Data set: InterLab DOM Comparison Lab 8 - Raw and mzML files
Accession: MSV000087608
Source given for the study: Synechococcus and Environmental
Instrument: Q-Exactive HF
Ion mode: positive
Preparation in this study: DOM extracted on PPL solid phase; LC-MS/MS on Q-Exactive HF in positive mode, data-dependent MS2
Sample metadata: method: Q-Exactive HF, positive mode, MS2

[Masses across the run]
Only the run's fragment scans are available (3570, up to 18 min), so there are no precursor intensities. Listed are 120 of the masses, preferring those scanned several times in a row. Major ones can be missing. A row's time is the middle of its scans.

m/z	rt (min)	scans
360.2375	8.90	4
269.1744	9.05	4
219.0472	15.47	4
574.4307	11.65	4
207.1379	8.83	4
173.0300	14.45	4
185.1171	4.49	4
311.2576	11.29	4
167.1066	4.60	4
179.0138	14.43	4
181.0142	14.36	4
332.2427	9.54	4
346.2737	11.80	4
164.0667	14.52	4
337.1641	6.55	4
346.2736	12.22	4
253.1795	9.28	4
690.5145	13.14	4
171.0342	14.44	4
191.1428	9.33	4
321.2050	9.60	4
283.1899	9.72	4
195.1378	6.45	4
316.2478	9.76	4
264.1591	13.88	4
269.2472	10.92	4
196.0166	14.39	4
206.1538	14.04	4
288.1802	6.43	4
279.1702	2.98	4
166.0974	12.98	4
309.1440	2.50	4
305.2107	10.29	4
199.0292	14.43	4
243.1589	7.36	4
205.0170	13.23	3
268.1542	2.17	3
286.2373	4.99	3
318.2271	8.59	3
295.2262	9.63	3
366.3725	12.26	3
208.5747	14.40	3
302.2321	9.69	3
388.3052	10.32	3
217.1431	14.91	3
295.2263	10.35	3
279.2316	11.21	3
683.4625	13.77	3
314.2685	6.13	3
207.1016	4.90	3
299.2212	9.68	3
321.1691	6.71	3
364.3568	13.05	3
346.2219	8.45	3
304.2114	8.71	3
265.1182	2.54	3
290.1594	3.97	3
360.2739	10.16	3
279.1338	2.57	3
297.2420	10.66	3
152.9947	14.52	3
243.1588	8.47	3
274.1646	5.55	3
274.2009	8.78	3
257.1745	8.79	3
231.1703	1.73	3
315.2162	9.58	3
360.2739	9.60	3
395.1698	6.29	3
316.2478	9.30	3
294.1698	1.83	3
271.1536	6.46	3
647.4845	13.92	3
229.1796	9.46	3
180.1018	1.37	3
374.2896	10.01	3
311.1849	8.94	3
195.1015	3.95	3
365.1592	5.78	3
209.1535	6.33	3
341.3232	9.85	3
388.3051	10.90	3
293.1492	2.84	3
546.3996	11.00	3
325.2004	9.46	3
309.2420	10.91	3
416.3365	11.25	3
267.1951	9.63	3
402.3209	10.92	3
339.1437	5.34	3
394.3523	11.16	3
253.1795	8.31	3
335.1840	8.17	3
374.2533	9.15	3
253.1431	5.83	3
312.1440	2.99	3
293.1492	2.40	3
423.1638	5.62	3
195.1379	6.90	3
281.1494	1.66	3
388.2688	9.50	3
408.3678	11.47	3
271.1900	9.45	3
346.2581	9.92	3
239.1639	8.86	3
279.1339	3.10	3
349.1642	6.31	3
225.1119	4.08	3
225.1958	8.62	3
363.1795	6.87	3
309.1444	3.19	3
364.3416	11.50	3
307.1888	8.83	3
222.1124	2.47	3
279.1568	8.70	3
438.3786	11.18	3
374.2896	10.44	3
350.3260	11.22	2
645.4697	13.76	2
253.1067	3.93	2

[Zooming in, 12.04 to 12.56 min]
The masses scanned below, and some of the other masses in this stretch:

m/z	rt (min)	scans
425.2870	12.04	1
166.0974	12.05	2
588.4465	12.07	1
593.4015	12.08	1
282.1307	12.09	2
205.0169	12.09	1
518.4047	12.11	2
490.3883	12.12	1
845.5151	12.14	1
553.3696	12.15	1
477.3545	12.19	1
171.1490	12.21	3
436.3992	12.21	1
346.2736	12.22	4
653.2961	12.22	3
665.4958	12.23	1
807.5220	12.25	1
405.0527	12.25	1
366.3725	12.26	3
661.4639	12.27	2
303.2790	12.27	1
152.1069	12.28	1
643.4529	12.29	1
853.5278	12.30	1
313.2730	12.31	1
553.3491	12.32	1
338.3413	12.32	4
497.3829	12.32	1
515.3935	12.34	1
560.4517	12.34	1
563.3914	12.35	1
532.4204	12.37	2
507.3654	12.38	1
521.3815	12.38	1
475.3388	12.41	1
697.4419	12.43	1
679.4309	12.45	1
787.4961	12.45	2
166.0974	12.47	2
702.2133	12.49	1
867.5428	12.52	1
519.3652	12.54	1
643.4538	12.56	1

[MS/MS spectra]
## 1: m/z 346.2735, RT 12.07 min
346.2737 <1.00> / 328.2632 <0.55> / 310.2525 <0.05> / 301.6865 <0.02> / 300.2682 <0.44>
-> The ion is C22H36NO2+.
Peaks: 300.2682 C21H34N+ (loss of CH2O2); 310.2525 C22H32N+ (loss of 2 H2O); 328.2632 C22H34NO+ (loss of H2O); 346.2737 precursor

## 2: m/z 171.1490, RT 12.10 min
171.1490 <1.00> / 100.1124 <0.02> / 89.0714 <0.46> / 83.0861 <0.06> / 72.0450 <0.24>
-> C9H19N2O+; most likely C9H18N2O as [M+H]+. No structure assigned.
Structure candidates for C9H18N2O [M+H]+, most likely first: 3-Cyclohexyl-1,1-dimethylurea, CN(C)C(=O)NC1CCCCC1: 28%; other: 72%
Peaks: 72.0450 C3H6NO+ (loss of C6H13N); 83.0861 C6H11+ (loss of C3H8N2O); 89.0714 C3H9N2O+ (loss of C6H10); 100.1124 C6H14N+ (loss of C3H5NO); 171.1490 precursor

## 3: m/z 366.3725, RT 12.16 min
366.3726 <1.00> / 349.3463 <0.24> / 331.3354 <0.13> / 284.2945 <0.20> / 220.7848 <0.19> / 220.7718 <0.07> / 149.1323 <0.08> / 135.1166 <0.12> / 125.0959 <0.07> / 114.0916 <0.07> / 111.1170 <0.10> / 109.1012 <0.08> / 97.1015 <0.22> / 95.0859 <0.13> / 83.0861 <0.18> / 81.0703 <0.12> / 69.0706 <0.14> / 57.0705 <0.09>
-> C24H48NO+; most likely C24H47NO as [M+H]+. No structure assigned.
Peaks: 57.0705 C4H9+; 69.0706 C5H9+; 81.0703 C6H9+; 83.0861 C6H11+; 95.0859 C7H11+; 97.1015 C7H13+; 109.1012 C8H13+; 111.1170 C8H15+; 114.0916 C6H12NO+; 125.0959 C8H13O+; 135.1166 C10H15+; 149.1323 C11H17+; 284.2945 C18H38NO+ (loss of C6H10); 331.3354 C24H43+ (loss of H2O + NH3); 349.3463 C24H45O+ (loss of NH3); 366.3726 precursor

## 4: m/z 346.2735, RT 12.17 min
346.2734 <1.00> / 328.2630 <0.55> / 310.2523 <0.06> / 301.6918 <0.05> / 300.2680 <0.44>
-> The ion is C22H36NO2+.
Peaks: 300.2680 C21H34N+ (loss of CH2O2); 328.2630 C22H34NO+ (loss of H2O); 346.2734 precursor

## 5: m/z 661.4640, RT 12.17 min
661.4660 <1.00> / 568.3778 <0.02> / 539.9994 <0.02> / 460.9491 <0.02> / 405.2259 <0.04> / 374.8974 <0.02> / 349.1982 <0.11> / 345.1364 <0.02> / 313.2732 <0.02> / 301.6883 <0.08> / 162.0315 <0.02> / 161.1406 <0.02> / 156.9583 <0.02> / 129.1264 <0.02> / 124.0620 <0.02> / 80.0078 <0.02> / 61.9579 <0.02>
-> C37H66NaO8+; most likely C37H66O8 as [M+Na]+. No structure assigned.

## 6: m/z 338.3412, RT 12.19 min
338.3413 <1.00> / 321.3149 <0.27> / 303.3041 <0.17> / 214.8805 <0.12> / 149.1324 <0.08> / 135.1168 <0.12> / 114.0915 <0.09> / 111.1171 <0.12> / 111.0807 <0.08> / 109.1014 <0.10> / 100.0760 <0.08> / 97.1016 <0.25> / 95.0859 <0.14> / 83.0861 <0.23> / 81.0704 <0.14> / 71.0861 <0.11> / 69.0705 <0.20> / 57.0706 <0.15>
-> C22H44NO+; most likely C22H43NO as [M+H]+. No structure assigned.
Peaks: 57.0706 C4H9+; 69.0705 C5H9+; 71.0861 C5H11+; 81.0704 C6H9+; 83.0861 C6H11+; 95.0859 C7H11+; 97.1016 C7H13+; 100.0760 C5H10NO+; 109.1014 C8H13+; 111.0807 C7H11O+; 111.1171 C8H15+; 114.0915 C6H12NO+; 135.1168 C10H15+; 149.1324 C11H17+; 303.3041 C22H39+ (loss of H2O + NH3); 321.3149 C22H41O+ (loss of NH3); 338.3413 precursor

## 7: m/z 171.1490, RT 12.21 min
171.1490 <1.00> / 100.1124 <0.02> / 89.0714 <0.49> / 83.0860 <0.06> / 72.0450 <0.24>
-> C9H19N2O+; most likely C9H18N2O as [M+H]+. No structure assigned.
Structure candidates for C9H18N2O [M+H]+, most likely first: 3-Cyclohexyl-1,1-dimethylurea, CN(C)C(=O)NC1CCCCC1: 28%; other: 72%
Peaks: 72.0450 C3H6NO+ (loss of C6H13N); 83.0860 C6H11+ (loss of C3H8N2O); 89.0714 C3H9N2O+ (loss of C6H10); 100.1124 C6H14N+ (loss of C3H5NO); 171.1490 precursor

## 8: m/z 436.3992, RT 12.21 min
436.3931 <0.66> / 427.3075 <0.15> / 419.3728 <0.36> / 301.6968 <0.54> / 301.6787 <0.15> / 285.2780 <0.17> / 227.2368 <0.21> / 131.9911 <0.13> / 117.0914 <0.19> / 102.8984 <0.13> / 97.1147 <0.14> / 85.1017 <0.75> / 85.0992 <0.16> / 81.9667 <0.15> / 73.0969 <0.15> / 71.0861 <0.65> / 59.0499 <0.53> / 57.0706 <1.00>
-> Losses from the precursor: NH3 to 419.3728. Small ions: 117.0914 C6H13O2+, 85.1017 C6H13+. No confident formula. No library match.

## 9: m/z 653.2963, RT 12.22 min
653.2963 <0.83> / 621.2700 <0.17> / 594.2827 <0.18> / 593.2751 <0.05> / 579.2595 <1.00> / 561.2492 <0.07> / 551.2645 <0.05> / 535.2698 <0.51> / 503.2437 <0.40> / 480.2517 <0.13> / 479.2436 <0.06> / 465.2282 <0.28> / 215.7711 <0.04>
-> C37H41N4O7+; most likely C37H40N4O7 as [M+H]+. No structure assigned. Class: Tetrapyrroles and derivatives.
Structure candidates for C37H40N4O7 [M+H]+, most likely first: C=Cc1c(C)c2cc3nc(c4c5nc(cc6[nH]c(cc1[nH]2)c(C)c6CC)C(C)=C5C(=O)OC4(OC)C(=O)OC)C(CCC(=O)OC)C3C: 30%; C=Cc1c2[nH]c(c1C)C=C1N=C(C(=C(O)C(=O)OC)C3=NC(=CC4=NC(=C2)C(C)=C4CC)C(C)=C3C(=O)OC)C(CCC(=O)OC)C1C: 24%; CCC1=C(C=O)c2cc3[nH]c(cc4nc(c5c6[nH]c(cc1n2)c(C)c6C(=O)C5(OC)C(=O)OC)C(CCC(=O)OC)C4C)c(C)c3CC (in silico): 3%; other: 43%
Peaks: 551.2645 C33H35N4O4+ (loss of C4H6O3); 561.2492 C34H33N4O4+ (loss of C3H8O3); 579.2595 C34H35N4O5+ (loss of C3H6O2); 593.2751 C35H37N4O5+ (loss of C2H4O2); 621.2700 C36H37N4O6+ (loss of CH4O); 653.2963 precursor

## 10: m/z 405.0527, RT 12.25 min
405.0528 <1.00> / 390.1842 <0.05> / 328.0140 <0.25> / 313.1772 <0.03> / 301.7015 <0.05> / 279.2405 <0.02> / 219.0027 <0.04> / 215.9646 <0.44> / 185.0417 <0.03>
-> No confident formula. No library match.

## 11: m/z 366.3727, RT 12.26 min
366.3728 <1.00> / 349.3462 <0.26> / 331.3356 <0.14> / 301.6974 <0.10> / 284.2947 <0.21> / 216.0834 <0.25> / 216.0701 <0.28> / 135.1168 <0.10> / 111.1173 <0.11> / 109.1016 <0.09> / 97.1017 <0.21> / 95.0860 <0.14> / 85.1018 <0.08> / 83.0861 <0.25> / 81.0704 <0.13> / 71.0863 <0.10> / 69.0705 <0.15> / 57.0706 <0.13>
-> The ion is C24H48NO+. Class: Fatty Acyls.
Peaks: 57.0706 C4H9+; 69.0705 C5H9+; 71.0863 C5H11+; 81.0704 C6H9+; 83.0861 C6H11+; 85.1018 C6H13+; 95.0860 C7H11+; 97.1017 C7H13+; 109.1016 C8H13+; 111.1173 C8H15+; 135.1168 C10H15+; 284.2947 C18H38NO+ (loss of C6H10); 331.3356 C24H43+ (loss of H2O + NH3); 349.3462 C24H45O+ (loss of NH3); 366.3728 precursor

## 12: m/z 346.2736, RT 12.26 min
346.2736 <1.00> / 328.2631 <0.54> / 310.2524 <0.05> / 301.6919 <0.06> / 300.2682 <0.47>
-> The ion is C22H36NO2+.
Peaks: 300.2682 C21H34N+ (loss of CH2O2); 310.2524 C22H32N+ (loss of 2 H2O); 328.2631 C22H34NO+ (loss of H2O); 346.2736 precursor

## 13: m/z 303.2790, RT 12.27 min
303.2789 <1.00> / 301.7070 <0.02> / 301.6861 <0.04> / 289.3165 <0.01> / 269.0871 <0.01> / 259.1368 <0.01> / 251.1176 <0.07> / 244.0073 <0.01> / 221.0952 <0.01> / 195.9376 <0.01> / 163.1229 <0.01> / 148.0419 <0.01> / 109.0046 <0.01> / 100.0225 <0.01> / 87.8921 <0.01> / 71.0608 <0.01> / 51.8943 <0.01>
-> Small ions: 163.1229 C10H15N2+, 71.0608 C3H7N2+. No confident formula. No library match.

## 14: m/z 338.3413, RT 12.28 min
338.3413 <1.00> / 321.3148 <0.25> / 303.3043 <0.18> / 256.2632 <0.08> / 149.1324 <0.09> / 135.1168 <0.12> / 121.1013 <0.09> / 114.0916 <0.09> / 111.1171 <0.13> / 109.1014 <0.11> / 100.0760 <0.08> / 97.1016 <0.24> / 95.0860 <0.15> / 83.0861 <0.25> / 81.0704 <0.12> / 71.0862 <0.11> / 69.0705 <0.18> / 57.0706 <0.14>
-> C22H44NO+; most likely C22H43NO as [M+H]+. No structure assigned.
Peaks: 57.0706 C4H9+; 69.0705 C5H9+; 71.0862 C5H11+; 81.0704 C6H9+; 83.0861 C6H11+; 95.0860 C7H11+; 97.1016 C7H13+; 100.0760 C5H10NO+; 109.1014 C8H13+; 111.1171 C8H15+; 114.0916 C6H12NO+; 121.1013 C9H13+; 135.1168 C10H15+; 149.1324 C11H17+; 256.2632 C16H34NO+ (loss of C6H10); 303.3043 C22H39+ (loss of H2O + NH3); 321.3148 C22H41O+ (loss of NH3); 338.3413 precursor

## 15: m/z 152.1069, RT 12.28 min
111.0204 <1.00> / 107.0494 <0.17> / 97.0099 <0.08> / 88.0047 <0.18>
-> Ion formula probably C9H14NO+. Some main peaks are unassigned, so the spectrum may be mixed.

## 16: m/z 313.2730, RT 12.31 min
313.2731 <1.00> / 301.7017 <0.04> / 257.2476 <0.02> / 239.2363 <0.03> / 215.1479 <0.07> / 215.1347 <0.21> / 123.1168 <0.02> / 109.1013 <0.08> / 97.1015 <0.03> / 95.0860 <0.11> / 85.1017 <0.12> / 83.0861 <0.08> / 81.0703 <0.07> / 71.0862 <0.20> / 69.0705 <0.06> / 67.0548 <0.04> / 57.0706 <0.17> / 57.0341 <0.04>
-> The ion is C19H37O3+. Class: Glycerolipids.
Peaks: 57.0341 C3H5O+; 57.0706 C4H9+; 67.0548 C5H7+; 69.0705 C5H9+; 71.0862 C5H11+; 81.0703 C6H9+; 83.0861 C6H11+; 85.1017 C6H13+; 95.0860 C7H11+; 97.1015 C7H13+; 109.1013 C8H13+; 123.1168 C9H15+ (loss of C10H22O3); 239.2363 C16H31O+ (loss of C3H6O2); 257.2476 C16H33O2+ (loss of C3H4O); 313.2731 precursor

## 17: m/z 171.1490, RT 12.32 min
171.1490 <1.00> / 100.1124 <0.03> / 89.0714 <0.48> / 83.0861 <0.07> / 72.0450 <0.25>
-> C9H19N2O+; most likely C9H18N2O as [M+H]+. No structure assigned.
Structure candidates for C9H18N2O [M+H]+, most likely first: 3-Cyclohexyl-1,1-dimethylurea, CN(C)C(=O)NC1CCCCC1: 28%; other: 72%
Peaks: 72.0450 C3H6NO+ (loss of C6H13N); 83.0861 C6H11+ (loss of C3H8N2O); 89.0714 C3H9N2O+ (loss of C6H10); 100.1124 C6H14N+ (loss of C3H5NO); 171.1490 precursor

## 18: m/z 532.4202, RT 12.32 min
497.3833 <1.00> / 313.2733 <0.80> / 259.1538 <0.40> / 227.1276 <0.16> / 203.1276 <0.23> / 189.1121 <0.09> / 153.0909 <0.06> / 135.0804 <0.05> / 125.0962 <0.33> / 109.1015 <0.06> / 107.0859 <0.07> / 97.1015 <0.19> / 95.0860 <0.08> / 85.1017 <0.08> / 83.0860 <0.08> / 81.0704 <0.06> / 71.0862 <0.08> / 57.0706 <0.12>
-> C29H58NO7+; most likely C29H54O7 as [M+NH4]+. No structure assigned.
Structure candidates for C29H54O7 [M+NH4]+, most likely first: CCCCCCCCCCCCCCCC(=O)OCC(CO)OC(=O)CCCCCCCC(=O)OC (in silico): 5%; CCCCCCCCCCCCCCCC(=O)OC(CO)COC(=O)CCCCCCCC(=O)OC (in silico): 5%; other: 90%
Peaks: 57.0706 C4H9+; 71.0862 C5H11+; 81.0704 C6H9+; 83.0860 C6H11+; 85.1017 C6H13+; 95.0860 C7H11+; 97.1015 C7H13+; 107.0859 C8H11+; 109.1015 C8H13+; 125.0962 C8H13O+; 135.0804 C9H11O+; 153.0909 C9H13O2+; 189.1121 C9H17O4+; 203.1276 C10H19O4+; 227.1276 C12H19O4+; 259.1538 C13H23O5+; 313.2733 C19H37O3+; 497.3833 C29H53O6+ (loss of H2O + NH3)

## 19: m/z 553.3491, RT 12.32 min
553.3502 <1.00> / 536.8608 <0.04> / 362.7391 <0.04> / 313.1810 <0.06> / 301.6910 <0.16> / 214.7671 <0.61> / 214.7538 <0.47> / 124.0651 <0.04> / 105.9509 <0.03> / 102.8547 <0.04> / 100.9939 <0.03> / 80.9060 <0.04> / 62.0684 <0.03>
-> Appears at about the same time as scan 18, and together they fit one molecule, C29H54O7, as [M+NH4]+ there and [M+K]+ here. The ion is then C29H54KO7+.

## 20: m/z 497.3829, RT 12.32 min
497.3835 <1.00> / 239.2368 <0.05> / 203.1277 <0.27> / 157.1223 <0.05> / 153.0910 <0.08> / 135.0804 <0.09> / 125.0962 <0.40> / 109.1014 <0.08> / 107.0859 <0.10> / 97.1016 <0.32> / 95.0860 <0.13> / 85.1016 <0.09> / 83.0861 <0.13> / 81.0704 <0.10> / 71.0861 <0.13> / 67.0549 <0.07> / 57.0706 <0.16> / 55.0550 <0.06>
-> Elutes with scan 18, and the two masses fit one molecule, C29H54O7, as [M+NH4]+ there and [M+H-H2O]+ here. The ion is then C29H53O6+.
Peaks: 55.0550 C4H7+; 57.0706 C4H9+; 67.0549 C5H7+; 71.0861 C5H11+; 81.0704 C6H9+; 83.0861 C6H11+; 85.1016 C6H13+; 95.0860 C7H11+; 97.1016 C7H13+; 107.0859 C8H11+; 109.1014 C8H13+; 125.0962 C8H13O+; 135.0804 C9H11O+; 153.0910 C9H13O2+; 157.1223 C9H17O2+; 203.1277 C10H19O4+; 239.2368 C16H31O+; 497.3835 precursor

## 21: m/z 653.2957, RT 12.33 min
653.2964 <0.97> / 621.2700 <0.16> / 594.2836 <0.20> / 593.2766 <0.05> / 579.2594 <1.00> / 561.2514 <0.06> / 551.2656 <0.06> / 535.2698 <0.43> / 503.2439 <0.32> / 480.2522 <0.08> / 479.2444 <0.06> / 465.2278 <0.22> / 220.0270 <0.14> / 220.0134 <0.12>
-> C37H41N4O7+; most likely C37H40N4O7 as [M+H]+. No structure assigned.
Structure candidates for C37H40N4O7 [M+H]+, most likely first: C=Cc1c(C)c2cc3nc(c4c5nc(cc6[nH]c(cc1[nH]2)c(C)c6CC)C(C)=C5C(=O)OC4(OC)C(=O)OC)C(CCC(=O)OC)C3C: 30%; C=Cc1c2[nH]c(c1C)C=C1N=C(C(=C(O)C(=O)OC)C3=NC(=CC4=NC(=C2)C(C)=C4CC)C(C)=C3C(=O)OC)C(CCC(=O)OC)C1C: 24%; CCC1=C(C=O)c2cc3[nH]c(cc4nc(c5c6[nH]c(cc1n2)c(C)c6C(=O)C5(OC)C(=O)OC)C(CCC(=O)OC)C4C)c(C)c3CC (in silico): 3%; other: 43%
Peaks: 551.2656 C33H35N4O4+ (loss of C4H6O3); 561.2514 C34H33N4O4+ (loss of C3H8O3); 579.2594 C34H35N4O5+ (loss of C3H6O2); 593.2766 C35H37N4O5+ (loss of C2H4O2); 594.2836 C35H38N4O5+•; 621.2700 C36H37N4O6+ (loss of CH4O); 653.2964 precursor

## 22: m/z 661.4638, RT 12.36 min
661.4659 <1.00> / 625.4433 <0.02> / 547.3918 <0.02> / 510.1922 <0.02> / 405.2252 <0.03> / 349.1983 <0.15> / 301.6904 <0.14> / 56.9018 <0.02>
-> Ion formula probably C37H66NaO8+.
Peaks: 349.1983 C18H30NaO5+; 405.2252 C21H34NaO6+; 661.4659 precursor

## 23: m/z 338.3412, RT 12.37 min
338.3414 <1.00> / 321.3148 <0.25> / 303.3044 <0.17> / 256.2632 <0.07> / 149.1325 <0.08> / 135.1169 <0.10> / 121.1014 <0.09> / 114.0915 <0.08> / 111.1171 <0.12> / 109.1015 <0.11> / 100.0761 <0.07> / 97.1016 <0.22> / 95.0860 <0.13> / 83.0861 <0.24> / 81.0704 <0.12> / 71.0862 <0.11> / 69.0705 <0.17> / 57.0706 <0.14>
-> A weak lead: FA 22:1 amide, C22H43NO, [M+H]+.
Peaks: 57.0706 C4H9+; 69.0705 C5H9+; 71.0862 C5H11+; 81.0704 C6H9+; 83.0861 C6H11+; 95.0860 C7H11+; 97.1016 C7H13+; 100.0761 C5H10NO+; 109.1015 C8H13+; 111.1171 C8H15+; 114.0915 C6H12NO+; 121.1014 C9H13+; 135.1169 C10H15+; 149.1325 C11H17+; 256.2632 C16H34NO+ (loss of C6H10); 303.3044 C22H39+ (loss of H2O + NH3); 321.3148 C22H41O+ (loss of NH3); 338.3414 precursor

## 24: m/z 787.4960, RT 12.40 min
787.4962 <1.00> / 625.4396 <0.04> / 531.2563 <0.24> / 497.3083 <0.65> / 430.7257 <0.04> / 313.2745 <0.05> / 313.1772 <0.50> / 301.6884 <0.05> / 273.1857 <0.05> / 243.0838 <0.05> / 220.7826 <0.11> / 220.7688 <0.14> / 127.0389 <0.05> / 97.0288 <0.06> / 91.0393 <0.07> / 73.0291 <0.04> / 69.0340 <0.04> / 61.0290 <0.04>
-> C43H72NaO11+; most likely C43H72O11 as [M+Na]+. No structure assigned.
Peaks: 61.0290 C2H5O2+; 69.0340 C4H5O+; 73.0291 C3H5O2+; 91.0393 C3H7O3+; 97.0288 C5H5O2+; 127.0389 C6H7O3+; 243.0838 C9H16NaO6+; 273.1857 C18H25O2+; 313.1772 C18H26NaO3+; 313.2745 C19H37O3+; 497.3083 C25H46NaO8+; 531.2563 C27H40NaO9+; 787.4962 precursor

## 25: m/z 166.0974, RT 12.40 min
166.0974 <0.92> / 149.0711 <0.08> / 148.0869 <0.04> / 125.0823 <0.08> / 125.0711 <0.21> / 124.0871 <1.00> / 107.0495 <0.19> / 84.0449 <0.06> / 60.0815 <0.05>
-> C8H12N3O+; most likely C8H11N3O as [M+H]+. No structure assigned.
Structure candidates for C8H11N3O [M+H]+, most likely first: N-(2,5-dimethylpyrimidin-4-yl)acetamide, CC(=O)Nc1nc(C)ncc1C (in silico): 9%; CC(=O)Nc1cnc(C)nc1C (in silico): 4%; CC(=O)Nc1nc(C)cnc1C (in silico): 4%; other: 83%
Peaks: 84.0449 C4H6NO+ (loss of C4H6N2); 107.0495 C7H7O+ (loss of CH5N3); 124.0871 C6H10N3+ (loss of C2H2O); 125.0711 C6H9N2O+ (loss of C2H3N); 148.0869 C8H10N3+ (loss of H2O); 149.0711 C8H9N2O+ (loss of NH3); 166.0974 precursor

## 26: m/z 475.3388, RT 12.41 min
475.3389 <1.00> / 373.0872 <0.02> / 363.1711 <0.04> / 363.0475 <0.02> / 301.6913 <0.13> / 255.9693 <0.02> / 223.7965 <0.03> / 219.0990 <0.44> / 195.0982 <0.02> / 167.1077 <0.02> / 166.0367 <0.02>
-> Ion formula probably C27H48NaO5+. This scan alone may not settle the call.
Peaks: 167.1077 C10H15O2+; 219.0990 C11H16NaO3+; 475.3389 precursor

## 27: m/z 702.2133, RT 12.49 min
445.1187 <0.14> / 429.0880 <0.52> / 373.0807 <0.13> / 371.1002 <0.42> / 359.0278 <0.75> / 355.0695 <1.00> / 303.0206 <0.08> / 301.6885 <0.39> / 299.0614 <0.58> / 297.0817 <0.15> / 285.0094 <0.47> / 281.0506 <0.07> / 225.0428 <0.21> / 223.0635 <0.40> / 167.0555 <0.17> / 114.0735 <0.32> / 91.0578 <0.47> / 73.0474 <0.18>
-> Likely siloxane background ion.

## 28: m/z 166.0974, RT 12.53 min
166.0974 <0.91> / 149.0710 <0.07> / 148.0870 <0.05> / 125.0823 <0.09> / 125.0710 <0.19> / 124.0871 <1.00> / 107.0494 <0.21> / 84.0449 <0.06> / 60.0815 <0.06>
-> C8H12N3O+; most likely C8H11N3O as [M+H]+. No structure assigned.
Structure candidates for C8H11N3O [M+H]+, most likely first: N-(2,5-dimethylpyrimidin-4-yl)acetamide, CC(=O)Nc1nc(C)ncc1C (in silico): 9%; CC(=O)Nc1cnc(C)nc1C (in silico): 4%; CC(=O)Nc1nc(C)cnc1C (in silico): 4%; other: 83%
Peaks: 84.0449 C4H6NO+ (loss of C4H6N2); 107.0494 C7H7O+ (loss of CH5N3); 124.0871 C6H10N3+ (loss of C2H2O); 125.0710 C6H9N2O+ (loss of C2H3N); 148.0870 C8H10N3+ (loss of H2O); 149.0710 C8H9N2O+ (loss of NH3); 166.0974 precursor

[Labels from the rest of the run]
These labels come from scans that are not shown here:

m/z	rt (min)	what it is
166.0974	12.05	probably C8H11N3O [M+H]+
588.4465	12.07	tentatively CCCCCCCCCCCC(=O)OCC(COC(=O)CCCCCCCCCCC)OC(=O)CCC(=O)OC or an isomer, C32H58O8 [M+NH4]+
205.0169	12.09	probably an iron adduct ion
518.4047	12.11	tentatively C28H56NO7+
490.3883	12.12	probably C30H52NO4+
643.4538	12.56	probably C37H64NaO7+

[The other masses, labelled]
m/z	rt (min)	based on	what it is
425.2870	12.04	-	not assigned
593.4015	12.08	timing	probably [M+Na]+ of the molecule that gives 588.4465 (C32H58O8)
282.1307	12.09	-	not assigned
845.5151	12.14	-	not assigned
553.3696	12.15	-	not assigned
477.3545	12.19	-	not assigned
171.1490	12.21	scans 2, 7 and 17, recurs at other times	probably C9H18N2O [M+H]+ (perhaps background, or a peak's tail)
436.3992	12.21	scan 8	not assigned
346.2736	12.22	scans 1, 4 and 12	C22H36NO2+
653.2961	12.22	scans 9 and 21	probably C37H40N4O7 [M+H]+
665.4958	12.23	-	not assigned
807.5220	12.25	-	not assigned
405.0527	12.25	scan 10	not assigned
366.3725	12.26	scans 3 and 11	probably C24H47NO [M+H]+
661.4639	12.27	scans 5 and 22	probably C37H66O8 [M+Na]+
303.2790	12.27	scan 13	not assigned
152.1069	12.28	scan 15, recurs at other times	tentatively C9H14NO+ (the spectrum may be mixed) (perhaps background, or a peak's tail)
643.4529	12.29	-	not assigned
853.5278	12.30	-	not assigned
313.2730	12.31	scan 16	C19H37O3+
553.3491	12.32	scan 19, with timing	probably [M+K]+ of the molecule that gives 532.4204 (C29H54O7)
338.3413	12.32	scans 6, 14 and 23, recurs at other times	tentatively FA 22:1 amide, C22H43NO [M+H]+, usually a lab contaminant (perhaps background, or a peak's tail)
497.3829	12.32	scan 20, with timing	probably [M+H-H2O]+ of the molecule that gives 532.4204 (C29H54O7)
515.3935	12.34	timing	probably [M+H]+ of the molecule that gives 532.4204 (C29H54O7)
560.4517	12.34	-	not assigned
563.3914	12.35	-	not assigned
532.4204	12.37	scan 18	probably C29H54O7 [M+NH4]+
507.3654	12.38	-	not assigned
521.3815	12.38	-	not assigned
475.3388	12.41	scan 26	tentatively C27H48NaO5+
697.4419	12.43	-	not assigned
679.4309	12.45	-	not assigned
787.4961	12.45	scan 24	probably C43H72O11 [M+Na]+
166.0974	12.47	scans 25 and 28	probably C8H11N3O [M+H]+
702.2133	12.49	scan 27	probably a siloxane background ion
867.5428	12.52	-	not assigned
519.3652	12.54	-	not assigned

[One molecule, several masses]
- At 12.07 min, 2 masses probably come from one molecule, tentatively CCCCCCCCCCCC(=O)OCC(COC(=O)CCCCCCCCCCC)OC(=O)CCC(=O)OC or an isomer (C32H58O8): 588.4465 [M+NH4]+ and 593.4015 [M+Na]+.
- At 12.37 min, 4 masses probably come from one molecule, C29H54O7: 532.4204 [M+NH4]+, 515.3935 [M+H]+, 553.3491 [M+K]+ and 497.3829 [M+H-H2O]+.